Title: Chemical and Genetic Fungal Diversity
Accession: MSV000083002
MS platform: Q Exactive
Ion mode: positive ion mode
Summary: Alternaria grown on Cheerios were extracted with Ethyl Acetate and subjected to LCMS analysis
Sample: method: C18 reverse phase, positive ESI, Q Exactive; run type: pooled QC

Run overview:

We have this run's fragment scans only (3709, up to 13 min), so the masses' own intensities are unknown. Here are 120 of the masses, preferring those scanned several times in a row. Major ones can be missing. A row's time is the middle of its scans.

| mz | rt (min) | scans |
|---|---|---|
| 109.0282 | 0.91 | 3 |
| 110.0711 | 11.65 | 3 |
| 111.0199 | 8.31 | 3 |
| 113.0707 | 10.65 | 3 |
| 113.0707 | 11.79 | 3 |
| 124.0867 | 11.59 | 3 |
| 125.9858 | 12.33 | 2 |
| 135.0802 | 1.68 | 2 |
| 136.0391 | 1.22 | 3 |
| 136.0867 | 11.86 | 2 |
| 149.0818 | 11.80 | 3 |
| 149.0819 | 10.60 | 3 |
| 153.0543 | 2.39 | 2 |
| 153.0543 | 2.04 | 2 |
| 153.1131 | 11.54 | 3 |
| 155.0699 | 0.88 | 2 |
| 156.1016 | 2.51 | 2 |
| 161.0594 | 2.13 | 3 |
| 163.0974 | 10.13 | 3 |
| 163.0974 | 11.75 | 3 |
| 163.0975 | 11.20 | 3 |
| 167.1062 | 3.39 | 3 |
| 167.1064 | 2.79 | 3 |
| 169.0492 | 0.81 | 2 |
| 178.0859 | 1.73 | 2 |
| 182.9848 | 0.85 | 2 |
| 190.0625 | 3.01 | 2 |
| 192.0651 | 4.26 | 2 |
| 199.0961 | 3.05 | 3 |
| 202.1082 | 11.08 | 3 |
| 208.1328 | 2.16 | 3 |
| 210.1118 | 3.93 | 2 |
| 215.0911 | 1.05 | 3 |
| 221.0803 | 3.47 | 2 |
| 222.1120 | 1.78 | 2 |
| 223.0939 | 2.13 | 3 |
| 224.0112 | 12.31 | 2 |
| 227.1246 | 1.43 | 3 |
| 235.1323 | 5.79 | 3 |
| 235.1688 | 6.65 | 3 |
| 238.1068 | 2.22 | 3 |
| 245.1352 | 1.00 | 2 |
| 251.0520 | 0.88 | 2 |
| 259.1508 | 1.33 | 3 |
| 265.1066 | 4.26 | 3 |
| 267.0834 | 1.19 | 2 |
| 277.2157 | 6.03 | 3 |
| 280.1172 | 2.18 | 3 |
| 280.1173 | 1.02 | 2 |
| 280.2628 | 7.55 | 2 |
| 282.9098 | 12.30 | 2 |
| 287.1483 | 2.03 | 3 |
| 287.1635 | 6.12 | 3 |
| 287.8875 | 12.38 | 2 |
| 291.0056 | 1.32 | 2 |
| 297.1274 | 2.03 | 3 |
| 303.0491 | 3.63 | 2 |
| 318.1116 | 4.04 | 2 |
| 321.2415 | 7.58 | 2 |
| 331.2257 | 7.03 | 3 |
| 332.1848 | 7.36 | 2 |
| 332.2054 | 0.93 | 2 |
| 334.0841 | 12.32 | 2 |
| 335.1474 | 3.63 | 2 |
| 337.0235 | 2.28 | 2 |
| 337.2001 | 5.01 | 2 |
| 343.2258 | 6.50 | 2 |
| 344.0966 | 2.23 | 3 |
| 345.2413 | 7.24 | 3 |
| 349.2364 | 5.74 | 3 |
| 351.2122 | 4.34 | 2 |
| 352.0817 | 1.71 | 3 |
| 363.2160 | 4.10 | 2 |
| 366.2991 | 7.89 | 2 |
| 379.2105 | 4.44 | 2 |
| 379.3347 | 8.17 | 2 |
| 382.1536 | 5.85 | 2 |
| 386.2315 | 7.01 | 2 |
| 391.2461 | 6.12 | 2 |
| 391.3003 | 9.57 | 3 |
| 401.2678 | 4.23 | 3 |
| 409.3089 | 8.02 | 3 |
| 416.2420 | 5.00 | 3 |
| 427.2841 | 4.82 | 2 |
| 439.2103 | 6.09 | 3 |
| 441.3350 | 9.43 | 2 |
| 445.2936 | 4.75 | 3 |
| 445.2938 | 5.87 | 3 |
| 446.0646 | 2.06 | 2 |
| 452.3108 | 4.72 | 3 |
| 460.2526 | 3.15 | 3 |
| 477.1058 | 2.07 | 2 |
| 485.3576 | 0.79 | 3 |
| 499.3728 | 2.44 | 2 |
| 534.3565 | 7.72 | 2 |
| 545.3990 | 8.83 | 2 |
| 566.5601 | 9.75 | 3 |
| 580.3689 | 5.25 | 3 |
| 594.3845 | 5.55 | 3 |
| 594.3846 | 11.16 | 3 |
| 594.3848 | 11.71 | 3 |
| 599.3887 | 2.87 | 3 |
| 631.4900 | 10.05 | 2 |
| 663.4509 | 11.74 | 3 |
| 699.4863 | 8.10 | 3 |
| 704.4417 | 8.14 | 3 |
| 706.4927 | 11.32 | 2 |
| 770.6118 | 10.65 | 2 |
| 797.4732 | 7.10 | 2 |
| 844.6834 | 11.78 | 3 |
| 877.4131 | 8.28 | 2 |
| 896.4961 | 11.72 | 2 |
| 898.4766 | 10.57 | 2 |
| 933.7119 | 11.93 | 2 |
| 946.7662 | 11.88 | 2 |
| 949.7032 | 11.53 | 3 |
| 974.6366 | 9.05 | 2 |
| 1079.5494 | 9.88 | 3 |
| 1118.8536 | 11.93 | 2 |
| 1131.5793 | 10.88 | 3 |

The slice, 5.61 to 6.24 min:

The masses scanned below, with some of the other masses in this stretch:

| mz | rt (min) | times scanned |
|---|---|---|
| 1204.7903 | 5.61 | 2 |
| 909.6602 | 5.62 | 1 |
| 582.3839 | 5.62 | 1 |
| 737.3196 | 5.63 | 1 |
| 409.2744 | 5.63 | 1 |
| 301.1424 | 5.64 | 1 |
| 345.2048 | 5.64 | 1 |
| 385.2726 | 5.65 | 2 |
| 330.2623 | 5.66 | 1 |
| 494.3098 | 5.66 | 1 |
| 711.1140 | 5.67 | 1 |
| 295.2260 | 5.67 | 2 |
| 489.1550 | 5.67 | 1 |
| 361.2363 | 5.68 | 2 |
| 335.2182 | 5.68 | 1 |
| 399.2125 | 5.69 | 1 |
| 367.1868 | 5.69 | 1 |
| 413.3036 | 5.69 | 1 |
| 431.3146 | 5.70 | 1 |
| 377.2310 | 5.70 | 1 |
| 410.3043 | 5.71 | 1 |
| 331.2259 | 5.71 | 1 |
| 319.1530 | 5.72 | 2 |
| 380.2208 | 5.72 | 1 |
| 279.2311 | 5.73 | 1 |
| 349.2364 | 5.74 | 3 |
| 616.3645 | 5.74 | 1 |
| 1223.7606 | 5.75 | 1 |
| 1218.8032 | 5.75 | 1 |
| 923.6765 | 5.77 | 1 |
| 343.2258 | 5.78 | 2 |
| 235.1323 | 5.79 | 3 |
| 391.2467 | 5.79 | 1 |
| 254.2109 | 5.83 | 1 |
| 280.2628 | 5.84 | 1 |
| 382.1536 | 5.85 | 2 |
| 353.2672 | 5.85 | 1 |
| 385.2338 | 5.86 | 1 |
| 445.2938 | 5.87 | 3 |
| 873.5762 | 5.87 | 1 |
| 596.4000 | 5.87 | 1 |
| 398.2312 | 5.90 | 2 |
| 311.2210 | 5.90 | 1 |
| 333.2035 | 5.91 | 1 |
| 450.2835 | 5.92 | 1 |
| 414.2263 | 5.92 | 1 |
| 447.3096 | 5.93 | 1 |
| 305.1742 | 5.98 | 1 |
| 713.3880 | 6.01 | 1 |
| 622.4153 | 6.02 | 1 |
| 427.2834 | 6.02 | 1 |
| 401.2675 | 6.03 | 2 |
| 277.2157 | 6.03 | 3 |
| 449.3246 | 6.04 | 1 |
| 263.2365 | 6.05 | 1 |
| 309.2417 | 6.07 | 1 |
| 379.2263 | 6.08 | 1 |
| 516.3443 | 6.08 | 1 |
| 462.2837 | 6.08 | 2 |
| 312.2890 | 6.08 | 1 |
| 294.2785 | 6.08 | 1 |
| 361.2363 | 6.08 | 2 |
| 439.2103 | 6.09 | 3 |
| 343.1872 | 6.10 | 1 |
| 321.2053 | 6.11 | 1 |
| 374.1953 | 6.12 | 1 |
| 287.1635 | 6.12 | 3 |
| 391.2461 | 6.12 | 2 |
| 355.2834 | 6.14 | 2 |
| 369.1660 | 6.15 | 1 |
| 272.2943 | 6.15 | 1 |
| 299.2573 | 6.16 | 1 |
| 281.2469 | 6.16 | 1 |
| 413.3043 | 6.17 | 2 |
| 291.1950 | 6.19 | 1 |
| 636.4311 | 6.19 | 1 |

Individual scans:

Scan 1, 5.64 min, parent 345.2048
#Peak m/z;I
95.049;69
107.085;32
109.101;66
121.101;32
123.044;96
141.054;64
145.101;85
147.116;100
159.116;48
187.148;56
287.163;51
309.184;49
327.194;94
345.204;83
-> Ion formula C21H29O4+; adduct and structure open. (p = 1.00).
Annotated peaks: 95.049 C6H7O+; 107.085 C8H11+; 109.101 C8H13+; 121.101 C9H13+; 123.044 C7H7O2+; 141.054 C7H9O3+; 145.101 C11H13+; 147.116 C11H15+; 159.116 C12H15+; 187.148 C14H19+; 287.163 C18H23O3+ loss of C3H6O; 309.184 C21H25O2+ loss of 2 H2O; 327.194 C21H27O3+ loss of H2O; 345.204 C21H29O4+ (precursor)

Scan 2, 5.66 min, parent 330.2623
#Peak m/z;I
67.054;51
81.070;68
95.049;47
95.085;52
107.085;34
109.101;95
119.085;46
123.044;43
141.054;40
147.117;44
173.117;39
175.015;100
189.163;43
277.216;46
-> Ion C18H36NO4+, likely [M+NH4]+ of C18H32O4; structure open. (p = 0.96).
Annotated peaks: 67.054 C5H7+; 81.070 C6H9+; 95.049 C6H7O+; 95.085 C7H11+; 107.085 C8H11+; 109.101 C8H13+; 119.085 C9H11+; 123.044 C7H7O2+; 141.054 C7H9O3+; 147.117 C11H15+; 173.117 C9H17O3+; 277.216 C18H29O2+ loss of 2 H2O + NH3

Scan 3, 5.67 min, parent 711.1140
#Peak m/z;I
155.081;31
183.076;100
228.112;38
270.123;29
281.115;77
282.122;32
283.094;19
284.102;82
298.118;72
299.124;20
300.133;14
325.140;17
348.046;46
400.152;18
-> Ion formula C21H29N8O16P2+; adduct and structure open. (p = 1.00).
Annotated peaks: 183.076 C8H11N2O3+

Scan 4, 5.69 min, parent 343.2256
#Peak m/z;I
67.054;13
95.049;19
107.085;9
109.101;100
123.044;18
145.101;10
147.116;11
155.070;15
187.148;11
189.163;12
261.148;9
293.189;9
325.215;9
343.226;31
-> Ion formula C22H31O3+; adduct and structure open. (p = 1.00). Likely class: Prenol lipids.
Annotated peaks: 67.054 C5H7+; 95.049 C6H7O+; 107.085 C8H11+; 109.101 C8H13+; 123.044 C7H7O2+; 145.101 C11H13+; 147.116 C11H15+; 155.070 C8H11O3+; 187.148 C14H19+; 189.163 C14H21+; 261.148 C16H21O3+ loss of C6H10; 293.189 C21H25O+; 325.215 C22H29O2+ loss of H2O; 343.226 C22H31O3+ (precursor)

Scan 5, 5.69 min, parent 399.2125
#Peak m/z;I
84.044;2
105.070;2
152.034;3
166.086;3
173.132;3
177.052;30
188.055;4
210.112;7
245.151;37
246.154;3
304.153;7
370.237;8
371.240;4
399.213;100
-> Ion C22H32NaO5+, likely [M+Na]+ of C22H32O5; structure open. (p = 0.95).
Annotated peaks: 105.070 C8H9+; 173.132 C13H17+; 177.052 C8H10NaO3+; 245.151 C14H22NaO2+; 399.213 C22H32NaO5+ (precursor)

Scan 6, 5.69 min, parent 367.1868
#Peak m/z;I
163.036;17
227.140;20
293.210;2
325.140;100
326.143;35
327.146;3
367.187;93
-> Ion C21H28NaO4+, likely [M+Na]+ of C21H28O4; structure open. (p = 0.98).
Annotated peaks: 163.036 C7H8NaO3+; 227.140 C14H20NaO+; 325.140 C18H22NaO4+ loss of C3H6; 367.187 C21H28NaO4+ (precursor)
Possible structures for C21H28O4 [M+Na]+ (probability): CC1CC(=O)C2=C(O1)OC1(C)CCC3C(C)(C)C=CC(=O)C3(C)C1C2, p=0.14; CC1CC2=C(CC3C(C)(CCC4C(C)(C)C=CC(=O)C43C)O2)C(=O)O1, p=0.05; CC(C=O)=CCCC(C)C1=CCC2(C)OC3=C(CC12)C(=O)CCC3O, p=0.04; other, p=0.77

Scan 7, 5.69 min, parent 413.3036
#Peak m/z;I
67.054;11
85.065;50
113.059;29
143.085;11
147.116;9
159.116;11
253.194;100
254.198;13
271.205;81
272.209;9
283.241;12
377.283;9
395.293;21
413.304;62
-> Ion formula C27H41O3+; adduct and structure open. May be an in-source fragment. (p = 0.99).
Annotated peaks: 67.054 C5H7+; 85.065 C5H9O+; 113.059 C6H9O2+; 143.085 C11H11+; 147.116 C11H15+; 159.116 C12H15+; 253.194 C19H25+; 271.205 C19H27O+; 283.241 C21H31+; 377.283 C27H37O+ loss of 2 H2O; 395.293 C27H39O2+ loss of H2O; 413.304 C27H41O3+ (precursor)

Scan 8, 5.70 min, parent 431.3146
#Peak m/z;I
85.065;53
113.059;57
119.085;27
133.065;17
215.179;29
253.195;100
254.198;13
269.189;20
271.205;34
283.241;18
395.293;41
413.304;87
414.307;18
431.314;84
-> Tentative composition C27H43O4+. (p = 0.81). Likely class: Steroids and steroid derivatives.
Annotated peaks: 85.065 C5H9O+; 113.059 C6H9O2+; 119.085 C9H11+; 133.065 C9H9O+; 215.179 C16H23+; 253.195 C19H25+; 269.189 C19H25O+; 271.205 C19H27O+; 283.241 C21H31+; 395.293 C27H39O2+ loss of 2 H2O; 413.304 C27H41O3+ loss of H2O; 431.314 C27H43O4+ (precursor)

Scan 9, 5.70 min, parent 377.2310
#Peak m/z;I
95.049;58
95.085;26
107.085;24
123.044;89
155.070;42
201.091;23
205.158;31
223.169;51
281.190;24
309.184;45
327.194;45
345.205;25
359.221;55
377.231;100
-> Appears at about the same time as scan 5, and together they fit one molecule, C22H32O5, as [M+Na]+ there and [M+H]+ here. That would make the ion C22H33O5+.
Annotated peaks: 95.049 C6H7O+; 95.085 C7H11+; 107.085 C8H11+; 123.044 C7H7O2+; 155.070 C8H11O3+; 201.091 C13H13O2+; 205.158 C14H21O+; 223.169 C14H23O2+; 281.190 C20H25O+; 309.184 C21H25O2+; 327.194 C21H27O3+; 345.205 C21H29O4+ loss of CH4O; 359.221 C22H31O4+ loss of H2O; 377.231 C22H33O5+ (precursor)

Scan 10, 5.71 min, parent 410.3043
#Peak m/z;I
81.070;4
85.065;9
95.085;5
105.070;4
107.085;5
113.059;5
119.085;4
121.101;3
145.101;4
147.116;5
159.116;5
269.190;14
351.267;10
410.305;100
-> Ion formula C27H40NO2+; adduct and structure open. (p = 0.93).
Annotated peaks: 81.070 C6H9+; 85.065 C5H9O+; 95.085 C7H11+; 105.070 C8H9+; 107.085 C8H11+; 113.059 C6H9O2+; 119.085 C9H11+; 121.101 C9H13+; 145.101 C11H13+; 147.116 C11H15+; 159.116 C12H15+; 269.190 C19H25O+; 351.267 C25H35O+ loss of C2H5NO; 410.305 C27H40NO2+ (precursor)

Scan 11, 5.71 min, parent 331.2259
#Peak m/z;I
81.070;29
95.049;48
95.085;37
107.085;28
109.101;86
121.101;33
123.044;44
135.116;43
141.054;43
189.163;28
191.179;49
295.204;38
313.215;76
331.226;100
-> Ion formula C21H31O3+; adduct and structure open. (p = 1.00).
Annotated peaks: 81.070 C6H9+; 95.049 C6H7O+; 95.085 C7H11+; 107.085 C8H11+; 109.101 C8H13+; 121.101 C9H13+; 123.044 C7H7O2+; 135.116 C10H15+; 141.054 C7H9O3+; 189.163 C14H21+; 191.179 C14H23+; 295.204 C21H27O+ loss of 2 H2O; 313.215 C21H29O2+ loss of H2O; 331.226 C21H31O3+ (precursor)

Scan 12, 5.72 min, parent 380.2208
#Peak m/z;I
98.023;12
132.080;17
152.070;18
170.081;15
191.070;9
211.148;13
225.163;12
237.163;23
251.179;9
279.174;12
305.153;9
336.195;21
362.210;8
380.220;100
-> Ion formula C24H30NO3+; adduct and structure open. (p = 0.97).
Annotated peaks: 98.023 C4H4NO2+; 132.080 C9H10N+; 152.070 C8H10NO2+; 170.081 C8H12NO3+; 191.070 C11H11O3+; 211.148 C16H19+; 225.163 C17H21+; 237.163 C18H21+; 251.179 C19H23+; 279.174 C20H23O+; 305.153 C21H21O2+ loss of C3H9NO; 336.195 C22H26NO2+ loss of C2H4O; 362.210 C24H28NO2+ loss of H2O; 380.220 C24H30NO3+ (precursor)

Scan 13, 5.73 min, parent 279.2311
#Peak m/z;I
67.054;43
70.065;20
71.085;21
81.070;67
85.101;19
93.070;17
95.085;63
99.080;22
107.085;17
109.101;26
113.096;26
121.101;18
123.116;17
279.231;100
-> Lipid FA 18:2;O (C18H32O3, [M+H-H2O]+), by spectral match. The places of the oxygens and of any double bond are not determined. Class: fatty acid.
Annotated peaks: 67.054 C5H7+; 71.085 C5H11+; 81.070 C6H9+; 85.101 C6H13+; 93.070 C7H9+; 95.085 C7H11+; 99.080 C6H11O+; 107.085 C8H11+; 109.101 C8H13+; 113.096 C7H13O+; 121.101 C9H13+; 123.116 C9H15+; 279.231 C18H31O2+ (precursor)

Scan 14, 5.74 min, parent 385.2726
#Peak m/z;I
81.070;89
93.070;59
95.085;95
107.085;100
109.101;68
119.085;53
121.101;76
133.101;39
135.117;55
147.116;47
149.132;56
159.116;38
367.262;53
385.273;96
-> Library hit: terpestacin; C25H38O4; [M+H-H2O]+; C1=C(C)CCC(O)C(C)=CCC2C(C(C)CO)=C(O)C(=O)C2(C)CC=C(C)CC1. Stereochemistry is not determined. Class: Organic oxygen compounds > Organooxygen compounds.
Annotated peaks: 81.070 C6H9+; 93.070 C7H9+; 95.085 C7H11+; 107.085 C8H11+; 109.101 C8H13+; 119.085 C9H11+; 121.101 C9H13+; 133.101 C10H13+; 135.117 C10H15+; 147.116 C11H15+; 149.132 C11H17+; 159.116 C12H15+; 367.262 C25H35O2+ loss of H2O; 385.273 C25H37O3+ (precursor)

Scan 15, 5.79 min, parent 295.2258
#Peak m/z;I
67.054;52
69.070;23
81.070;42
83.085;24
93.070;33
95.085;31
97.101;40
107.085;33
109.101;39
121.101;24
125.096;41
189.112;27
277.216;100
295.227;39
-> Ion formula C18H31O3+; adduct and structure open. (p = 1.00).
Annotated peaks: 67.054 C5H7+; 69.070 C5H9+; 81.070 C6H9+; 83.085 C6H11+; 93.070 C7H9+; 95.085 C7H11+; 97.101 C7H13+; 107.085 C8H11+; 109.101 C8H13+; 121.101 C9H13+; 125.096 C8H13O+; 277.216 C18H29O2+ loss of H2O; 295.227 C18H31O3+ (precursor)

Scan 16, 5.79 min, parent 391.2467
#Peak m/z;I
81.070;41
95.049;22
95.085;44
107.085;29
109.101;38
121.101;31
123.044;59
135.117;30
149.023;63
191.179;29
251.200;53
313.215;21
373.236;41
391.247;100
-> Ion formula C23H35O5+; adduct and structure open. (p = 1.00). Likely class: Prenol lipids.
Annotated peaks: 81.070 C6H9+; 95.049 C6H7O+; 95.085 C7H11+; 107.085 C8H11+; 109.101 C8H13+; 121.101 C9H13+; 123.044 C7H7O2+; 135.117 C10H15+; 149.023 C8H5O3+; 191.179 C14H23+; 251.200 C16H27O2+; 313.215 C21H29O2+ loss of C2H6O3; 373.236 C23H33O4+ loss of H2O; 391.247 C23H35O5+ (precursor)

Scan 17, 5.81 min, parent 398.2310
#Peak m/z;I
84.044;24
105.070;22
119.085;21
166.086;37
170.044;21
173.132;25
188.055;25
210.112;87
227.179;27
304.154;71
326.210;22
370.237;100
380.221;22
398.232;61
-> Ion C24H32NO4+, likely [M+H]+ of C24H31NO4; structure open. (p = 0.96).
Annotated peaks: 84.044 C4H6NO+; 105.070 C8H9+; 119.085 C9H11+; 166.086 C9H12NO2+; 170.044 C7H8NO4+; 173.132 C13H17+; 210.112 C11H16NO3+; 227.179 C17H23+; 304.154 C17H22NO4+ loss of C7H10; 326.210 C21H28NO2+ loss of C3H4O2; 370.237 C23H32NO3+ loss of CO; 380.221 C24H30NO3+ loss of H2O; 398.232 C24H32NO4+ (precursor)
Possible structures for C24H31NO4 [M+H]+ (probability): Altercrasin E, CC=CC1C=C2C=CC3CC(C)CCC3C2(C)C(=O)C12C(=O)NC(C(C)O)C2=O, p=0.10; CC=CC=CC1C=CC2CC(C)C=CC2C1(C)C(O)=C1C(=O)NC(C(C)O)C1=O (in silico), p=0.10; other, p=0.80

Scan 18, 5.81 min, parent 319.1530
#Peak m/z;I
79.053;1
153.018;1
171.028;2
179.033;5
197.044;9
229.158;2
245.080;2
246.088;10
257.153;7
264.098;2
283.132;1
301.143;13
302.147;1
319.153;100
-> Ion C18H23O5+, likely [M+H]+ of C18H22O5; structure open. (p = 0.94).
Annotated peaks: 153.018 C7H5O4+; 171.028 C7H7O5+; 179.033 C9H7O4+; 197.044 C9H9O5+; 229.158 C16H21O+ loss of C2H2O4; 245.080 C14H13O4+ loss of C4H10O; 246.088 C14H14O4+•; 257.153 C17H21O2+ loss of CH2O3; 264.098 C14H16O5+•; 283.132 C18H19O3+ loss of 2 H2O; 301.143 C18H21O4+ loss of H2O; 319.153 C18H23O5+ (precursor)

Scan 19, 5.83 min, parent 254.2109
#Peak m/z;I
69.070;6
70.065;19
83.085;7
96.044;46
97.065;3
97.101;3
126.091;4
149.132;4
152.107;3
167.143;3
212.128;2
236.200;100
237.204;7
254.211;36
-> Ion formula C15H28NO2+; adduct and structure open. (p = 1.00).
Annotated peaks: 69.070 C5H9+; 70.065 C4H8N+; 83.085 C6H11+; 96.044 C5H6NO+; 236.200 C15H26NO+ loss of H2O; 254.211 C15H28NO2+ (precursor)

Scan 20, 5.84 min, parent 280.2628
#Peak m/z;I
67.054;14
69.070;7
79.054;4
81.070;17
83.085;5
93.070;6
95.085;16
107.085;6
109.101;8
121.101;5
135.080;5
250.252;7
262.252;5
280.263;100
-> Ion formula C18H34NO+; adduct and structure open. (p = 0.99).
Annotated peaks: 67.054 C5H7+; 69.070 C5H9+; 79.054 C6H7+; 81.070 C6H9+; 83.085 C6H11+; 93.070 C7H9+; 95.085 C7H11+; 107.085 C8H11+; 109.101 C8H13+; 121.101 C9H13+; 135.080 C9H11O+; 250.252 C17H32N+ loss of CH2O; 262.252 C18H32N+ loss of H2O; 280.263 C18H34NO+ (precursor)

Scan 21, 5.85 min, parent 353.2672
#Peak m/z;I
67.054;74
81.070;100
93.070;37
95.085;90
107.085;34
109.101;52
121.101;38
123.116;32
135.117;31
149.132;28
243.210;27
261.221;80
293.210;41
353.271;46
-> Lipid MG 18:3 (C21H36O4, [M+H]+); chains and positions are not fixed. (p = 0.92).
Annotated peaks: 67.054 C5H7+; 81.070 C6H9+; 93.070 C7H9+; 95.085 C7H11+; 107.085 C8H11+; 109.101 C8H13+; 121.101 C9H13+; 123.116 C9H15+; 135.117 C10H15+; 149.132 C11H17+; 243.210 C18H27+; 261.221 C18H29O+ loss of C3H8O3; 293.210 C18H29O3+ loss of C3H8O; 353.271 C21H37O4+ (precursor)

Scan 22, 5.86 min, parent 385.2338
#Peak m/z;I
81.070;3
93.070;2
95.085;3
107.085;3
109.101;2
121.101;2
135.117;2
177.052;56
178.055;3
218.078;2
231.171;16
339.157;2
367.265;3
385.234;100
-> Ion C22H34NaO4+, likely [M+Na]+ of C22H34O4; structure open. (p = 0.98). Likely class: Prenol lipids.
Annotated peaks: 81.070 C6H9+; 95.085 C7H11+; 107.085 C8H11+; 109.101 C8H13+; 177.052 C8H10NaO3+; 231.171 C14H24NaO+; 385.234 C22H34NaO4+ (precursor)

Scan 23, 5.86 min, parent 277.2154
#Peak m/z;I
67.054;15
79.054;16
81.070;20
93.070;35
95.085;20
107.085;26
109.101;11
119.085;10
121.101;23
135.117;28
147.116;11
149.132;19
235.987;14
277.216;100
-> Ion formula C18H29O2+; adduct and structure open. (p = 1.00).
Annotated peaks: 67.054 C5H7+; 79.054 C6H7+; 81.070 C6H9+; 93.070 C7H9+; 95.085 C7H11+; 107.085 C8H11+; 109.101 C8H13+; 119.085 C9H11+; 121.101 C9H13+; 135.117 C10H15+; 147.116 C11H15+; 149.132 C11H17+; 277.216 C18H29O2+ (precursor)

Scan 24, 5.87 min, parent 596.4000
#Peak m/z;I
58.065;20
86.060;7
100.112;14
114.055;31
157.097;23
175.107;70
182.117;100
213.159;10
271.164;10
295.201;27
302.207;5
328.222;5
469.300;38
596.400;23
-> Ion C30H54N5O7+, likely [M+H]+ of C30H53N5O7; structure open. (p = 0.99).
Annotated peaks: 58.065 C3H8N+; 86.060 C4H8NO+; 100.112 C6H14N+; 114.055 C5H8NO2+; 157.097 C7H13N2O2+; 175.107 C7H15N2O3+; 182.117 C10H16NO2+; 213.159 C11H21N2O2+; 271.164 C13H23N2O4+; 295.201 C16H27N2O3+; 302.207 C14H28N3O4+; 328.222 C16H30N3O4+; 469.300 C23H41N4O6+; 596.400 C30H54N5O7+ (precursor)

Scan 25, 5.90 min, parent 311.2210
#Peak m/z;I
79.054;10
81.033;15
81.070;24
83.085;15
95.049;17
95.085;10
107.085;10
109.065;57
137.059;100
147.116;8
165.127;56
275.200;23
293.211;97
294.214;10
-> Ion formula C18H31O4+; adduct and structure open. (p = 1.00).
Annotated peaks: 79.054 C6H7+; 81.033 C5H5O+; 81.070 C6H9+; 83.085 C6H11+; 95.049 C6H7O+; 95.085 C7H11+; 107.085 C8H11+; 109.065 C7H9O+; 137.059 C8H9O2+; 147.116 C11H15+; 165.127 C11H17O+; 275.200 C18H27O2+ loss of 2 H2O; 293.211 C18H29O3+ loss of H2O

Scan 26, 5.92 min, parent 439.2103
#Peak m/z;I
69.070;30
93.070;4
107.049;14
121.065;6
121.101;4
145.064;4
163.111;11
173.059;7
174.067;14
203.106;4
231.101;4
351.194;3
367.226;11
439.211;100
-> Ion formula C26H31O6+; adduct and structure open. (p = 0.97).
Annotated peaks: 69.070 C5H9+; 93.070 C7H9+; 107.049 C7H7O+; 121.065 C8H9O+; 121.101 C9H13+; 145.064 C10H9O+; 163.111 C11H15O+; 173.059 C11H9O2+; 174.067 C11H10O2+•; 203.106 C13H15O2+; 231.101 C14H15O3+; 351.194 C23H27O3+ loss of C3H4O3; 367.226 C24H31O3+ loss of C2O3; 439.211 C26H31O6+ (precursor)

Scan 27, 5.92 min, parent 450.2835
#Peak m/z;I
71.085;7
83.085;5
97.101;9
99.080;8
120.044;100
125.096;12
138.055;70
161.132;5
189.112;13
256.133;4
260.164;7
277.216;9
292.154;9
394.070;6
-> Ion C25H40NO6+, likely [M+H]+ of C25H39NO6; structure open. (p = 0.95).
Annotated peaks: 71.085 C5H11+; 83.085 C6H11+; 97.101 C7H13+; 99.080 C6H11O+; 120.044 C7H6NO+; 125.096 C8H13O+; 138.055 C7H8NO2+; 161.132 C12H17+; 189.112 C9H17O4+; 260.164 C16H22NO2+; 277.216 C18H29O2+; 292.154 C16H22NO4+

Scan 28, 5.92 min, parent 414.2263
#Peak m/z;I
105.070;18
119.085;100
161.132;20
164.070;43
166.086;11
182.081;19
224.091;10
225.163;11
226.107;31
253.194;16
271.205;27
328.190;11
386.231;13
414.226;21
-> Ion formula C24H32NO5+; adduct and structure open. (p = 0.98).
Annotated peaks: 105.070 C8H9+; 119.085 C9H11+; 161.132 C12H17+; 164.070 C9H10NO2+; 166.086 C9H12NO2+; 182.081 C9H12NO3+; 224.091 C11H14NO4+; 225.163 C17H21+; 226.107 C11H16NO4+; 253.194 C19H25+; 271.205 C19H27O+; 328.190 C20H26NO3+ loss of C4H6O2; 386.231 C23H32NO4+ loss of CO; 414.226 C24H32NO5+ (precursor)

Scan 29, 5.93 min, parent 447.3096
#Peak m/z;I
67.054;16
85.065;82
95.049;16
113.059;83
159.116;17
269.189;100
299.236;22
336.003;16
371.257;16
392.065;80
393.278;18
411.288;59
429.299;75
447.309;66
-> Ion formula C27H43O5+; adduct and structure open. (p = 1.00). Likely class: Steroids and steroid derivatives.
Annotated peaks: 67.054 C5H7+; 85.065 C5H9O+; 95.049 C6H7O+; 113.059 C6H9O2+; 159.116 C12H15+; 269.189 C19H25O+; 299.236 C21H31O+; 371.257 C24H35O3+ loss of C3H8O2; 393.278 C27H37O2+ loss of 3 H2O; 411.288 C27H39O3+ loss of 2 H2O; 429.299 C27H41O4+ loss of H2O; 447.309 C27H43O5+ (precursor)

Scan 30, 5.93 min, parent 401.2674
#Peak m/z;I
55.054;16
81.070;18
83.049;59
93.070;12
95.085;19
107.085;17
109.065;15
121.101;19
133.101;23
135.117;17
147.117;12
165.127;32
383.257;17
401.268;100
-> Ion C25H37O4+, likely [M+H]+ of C25H36O4; structure open. (p = 0.73). Likely class: Prenol lipids.
Annotated peaks: 55.054 C4H7+; 81.070 C6H9+; 83.049 C5H7O+; 93.070 C7H9+; 95.085 C7H11+; 107.085 C8H11+; 109.065 C7H9O+; 121.101 C9H13+; 133.101 C10H13+; 135.117 C10H15+; 147.117 C11H15+; 165.127 C11H17O+; 383.257 C25H35O3+ loss of H2O; 401.268 C25H37O4+ (precursor)

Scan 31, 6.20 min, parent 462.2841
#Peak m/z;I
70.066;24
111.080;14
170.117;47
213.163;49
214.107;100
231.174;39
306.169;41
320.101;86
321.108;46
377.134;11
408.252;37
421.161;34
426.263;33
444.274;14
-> Ion C26H40NO6+, likely [M+H]+ of C26H39NO6; structure open. (p = 0.95).
Annotated peaks: 70.066 C4H8N+; 111.080 C7H11O+; 170.117 C9H16NO2+; 213.163 C16H21+; 214.107 C10H16NO4+; 231.174 C16H23O+; 306.169 C17H24NO4+; 408.252 C26H34NO3+ loss of 3 H2O; 426.263 C26H36NO4+ loss of 2 H2O; 444.274 C26H38NO5+ loss of H2O

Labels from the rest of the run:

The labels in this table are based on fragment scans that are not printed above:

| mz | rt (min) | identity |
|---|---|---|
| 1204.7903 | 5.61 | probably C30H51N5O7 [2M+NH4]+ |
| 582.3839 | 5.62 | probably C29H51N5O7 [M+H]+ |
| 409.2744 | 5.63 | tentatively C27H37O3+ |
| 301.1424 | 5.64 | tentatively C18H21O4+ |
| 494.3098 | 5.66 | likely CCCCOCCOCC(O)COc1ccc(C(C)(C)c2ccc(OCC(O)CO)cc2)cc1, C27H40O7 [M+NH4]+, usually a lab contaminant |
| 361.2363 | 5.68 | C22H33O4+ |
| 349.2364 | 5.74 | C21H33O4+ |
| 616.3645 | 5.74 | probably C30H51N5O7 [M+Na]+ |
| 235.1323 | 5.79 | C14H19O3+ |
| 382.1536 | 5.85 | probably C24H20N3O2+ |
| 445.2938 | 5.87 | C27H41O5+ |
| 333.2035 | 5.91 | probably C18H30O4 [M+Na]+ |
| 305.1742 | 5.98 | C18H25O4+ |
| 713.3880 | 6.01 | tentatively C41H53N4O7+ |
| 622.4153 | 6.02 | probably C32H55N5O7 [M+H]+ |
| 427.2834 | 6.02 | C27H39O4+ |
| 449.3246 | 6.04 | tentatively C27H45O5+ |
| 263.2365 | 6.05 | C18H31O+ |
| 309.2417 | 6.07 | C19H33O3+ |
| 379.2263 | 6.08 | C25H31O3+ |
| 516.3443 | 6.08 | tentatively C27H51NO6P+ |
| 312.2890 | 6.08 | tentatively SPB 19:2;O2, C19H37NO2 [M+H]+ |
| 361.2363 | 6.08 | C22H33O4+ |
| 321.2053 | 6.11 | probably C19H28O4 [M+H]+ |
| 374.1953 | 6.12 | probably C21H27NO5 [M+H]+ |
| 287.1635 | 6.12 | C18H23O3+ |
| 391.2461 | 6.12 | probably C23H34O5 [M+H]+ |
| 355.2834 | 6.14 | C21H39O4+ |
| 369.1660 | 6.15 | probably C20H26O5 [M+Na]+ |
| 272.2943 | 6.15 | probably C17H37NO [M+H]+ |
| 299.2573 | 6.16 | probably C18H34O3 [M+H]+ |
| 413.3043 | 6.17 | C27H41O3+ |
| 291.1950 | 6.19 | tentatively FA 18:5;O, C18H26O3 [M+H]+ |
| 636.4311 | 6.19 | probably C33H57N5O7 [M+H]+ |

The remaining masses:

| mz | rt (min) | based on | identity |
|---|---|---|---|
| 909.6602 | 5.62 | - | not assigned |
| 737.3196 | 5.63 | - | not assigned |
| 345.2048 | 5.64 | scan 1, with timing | probably [M+H]+ of the molecule that gives 367.1868 (C21H28O4) |
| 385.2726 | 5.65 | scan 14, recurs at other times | putatively terpestacin, C25H38O4 [M+H-H2O]+ (perhaps background, or a peak's tail) |
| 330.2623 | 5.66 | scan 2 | probably C18H32O4 [M+NH4]+ |
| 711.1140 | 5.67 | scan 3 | C21H29N8O16P2+ |
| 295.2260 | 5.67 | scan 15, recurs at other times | C18H31O3+ (perhaps background, or a peak's tail) |
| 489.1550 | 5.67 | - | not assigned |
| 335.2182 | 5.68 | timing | probably [M+Na]+ of the molecule that gives 330.2623 (C18H32O4) |
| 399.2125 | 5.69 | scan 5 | probably C22H32O5 [M+Na]+ |
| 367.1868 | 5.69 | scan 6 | probably C21H28O4 [M+Na]+ |
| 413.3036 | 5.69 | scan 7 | C27H41O3+ |
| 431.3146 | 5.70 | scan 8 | tentatively C27H43O4+ |
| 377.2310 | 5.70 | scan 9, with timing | probably [M+H]+ of the molecule that gives 399.2125 (C22H32O5) |
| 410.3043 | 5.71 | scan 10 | C27H40NO2+ |
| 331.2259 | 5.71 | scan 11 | C21H31O3+ |
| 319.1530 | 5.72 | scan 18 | probably C18H22O5 [M+H]+ |
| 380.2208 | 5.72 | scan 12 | C24H30NO3+ |
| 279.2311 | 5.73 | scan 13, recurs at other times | putatively FA 18:2;O, C18H32O3 [M+H-H2O]+ (perhaps background, or a peak's tail) |
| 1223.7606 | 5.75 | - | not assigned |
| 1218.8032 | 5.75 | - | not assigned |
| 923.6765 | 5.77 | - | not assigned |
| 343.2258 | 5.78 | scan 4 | C22H31O3+ |
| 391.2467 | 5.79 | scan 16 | C23H35O5+ |
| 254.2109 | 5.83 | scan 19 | C15H28NO2+ |
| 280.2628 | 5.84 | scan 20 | C18H34NO+ |
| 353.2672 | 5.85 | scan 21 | MG 18:3, C21H36O4 [M+H]+ |
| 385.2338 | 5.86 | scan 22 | probably C22H34O4 [M+Na]+ |
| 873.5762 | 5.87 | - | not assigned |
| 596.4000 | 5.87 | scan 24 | probably C30H53N5O7 [M+H]+ |
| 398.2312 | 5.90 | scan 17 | probably C24H31NO4 [M+H]+ |
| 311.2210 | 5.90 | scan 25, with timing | probably [M+H]+ of the molecule that gives 333.2035 (C18H30O4) |
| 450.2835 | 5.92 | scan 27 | probably C25H39NO6 [M+H]+ |
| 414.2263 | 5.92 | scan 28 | C24H32NO5+ |
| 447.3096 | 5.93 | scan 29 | C27H43O5+ |
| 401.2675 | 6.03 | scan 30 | probably C25H36O4 [M+H]+ |
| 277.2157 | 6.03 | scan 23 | C18H29O2+ |
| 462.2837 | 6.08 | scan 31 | probably C26H39NO6 [M+H]+ |
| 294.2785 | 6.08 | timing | probably [M+H-H2O]+ of the molecule that gives 312.2890 (tentatively SPB 19:2;O2) |
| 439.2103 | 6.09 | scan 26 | C26H31O6+ |
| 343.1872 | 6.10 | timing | probably [M+Na]+ of the molecule that gives 321.2053 (C19H28O4) |
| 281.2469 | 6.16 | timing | probably [M+H-H2O]+ of the molecule that gives 299.2573 (C18H34O3) |

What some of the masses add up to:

- At 5.66 min, 2 masses probably come from one molecule, C18H32O4: 330.2623 [M+NH4]+ and 335.2182 [M+Na]+.
- At 5.69 min, 2 masses probably come from one molecule, C22H32O5: 399.2125 [M+Na]+ and 377.2310 [M+H]+.
- At 5.69 min, 2 masses probably come from one molecule, C21H28O4: 367.1868 [M+Na]+ and 345.2048 [M+H]+.
- At 5.91 min, 2 masses probably come from one molecule, C18H30O4: 333.2035 [M+Na]+ and 311.2210 [M+H]+.
- At 6.08 min, 2 masses probably come from one molecule, tentatively SPB 19:2;O2 (C19H37NO2): 312.2890 [M+H]+ and 294.2785 [M+H-H2O]+.
- At 6.11 min, 2 masses probably come from one molecule, C19H28O4: 321.2053 [M+H]+ and 343.1872 [M+Na]+.
- At 6.16 min, 2 masses probably come from one molecule, C18H34O3: 299.2573 [M+H]+ and 281.2469 [M+H-H2O]+.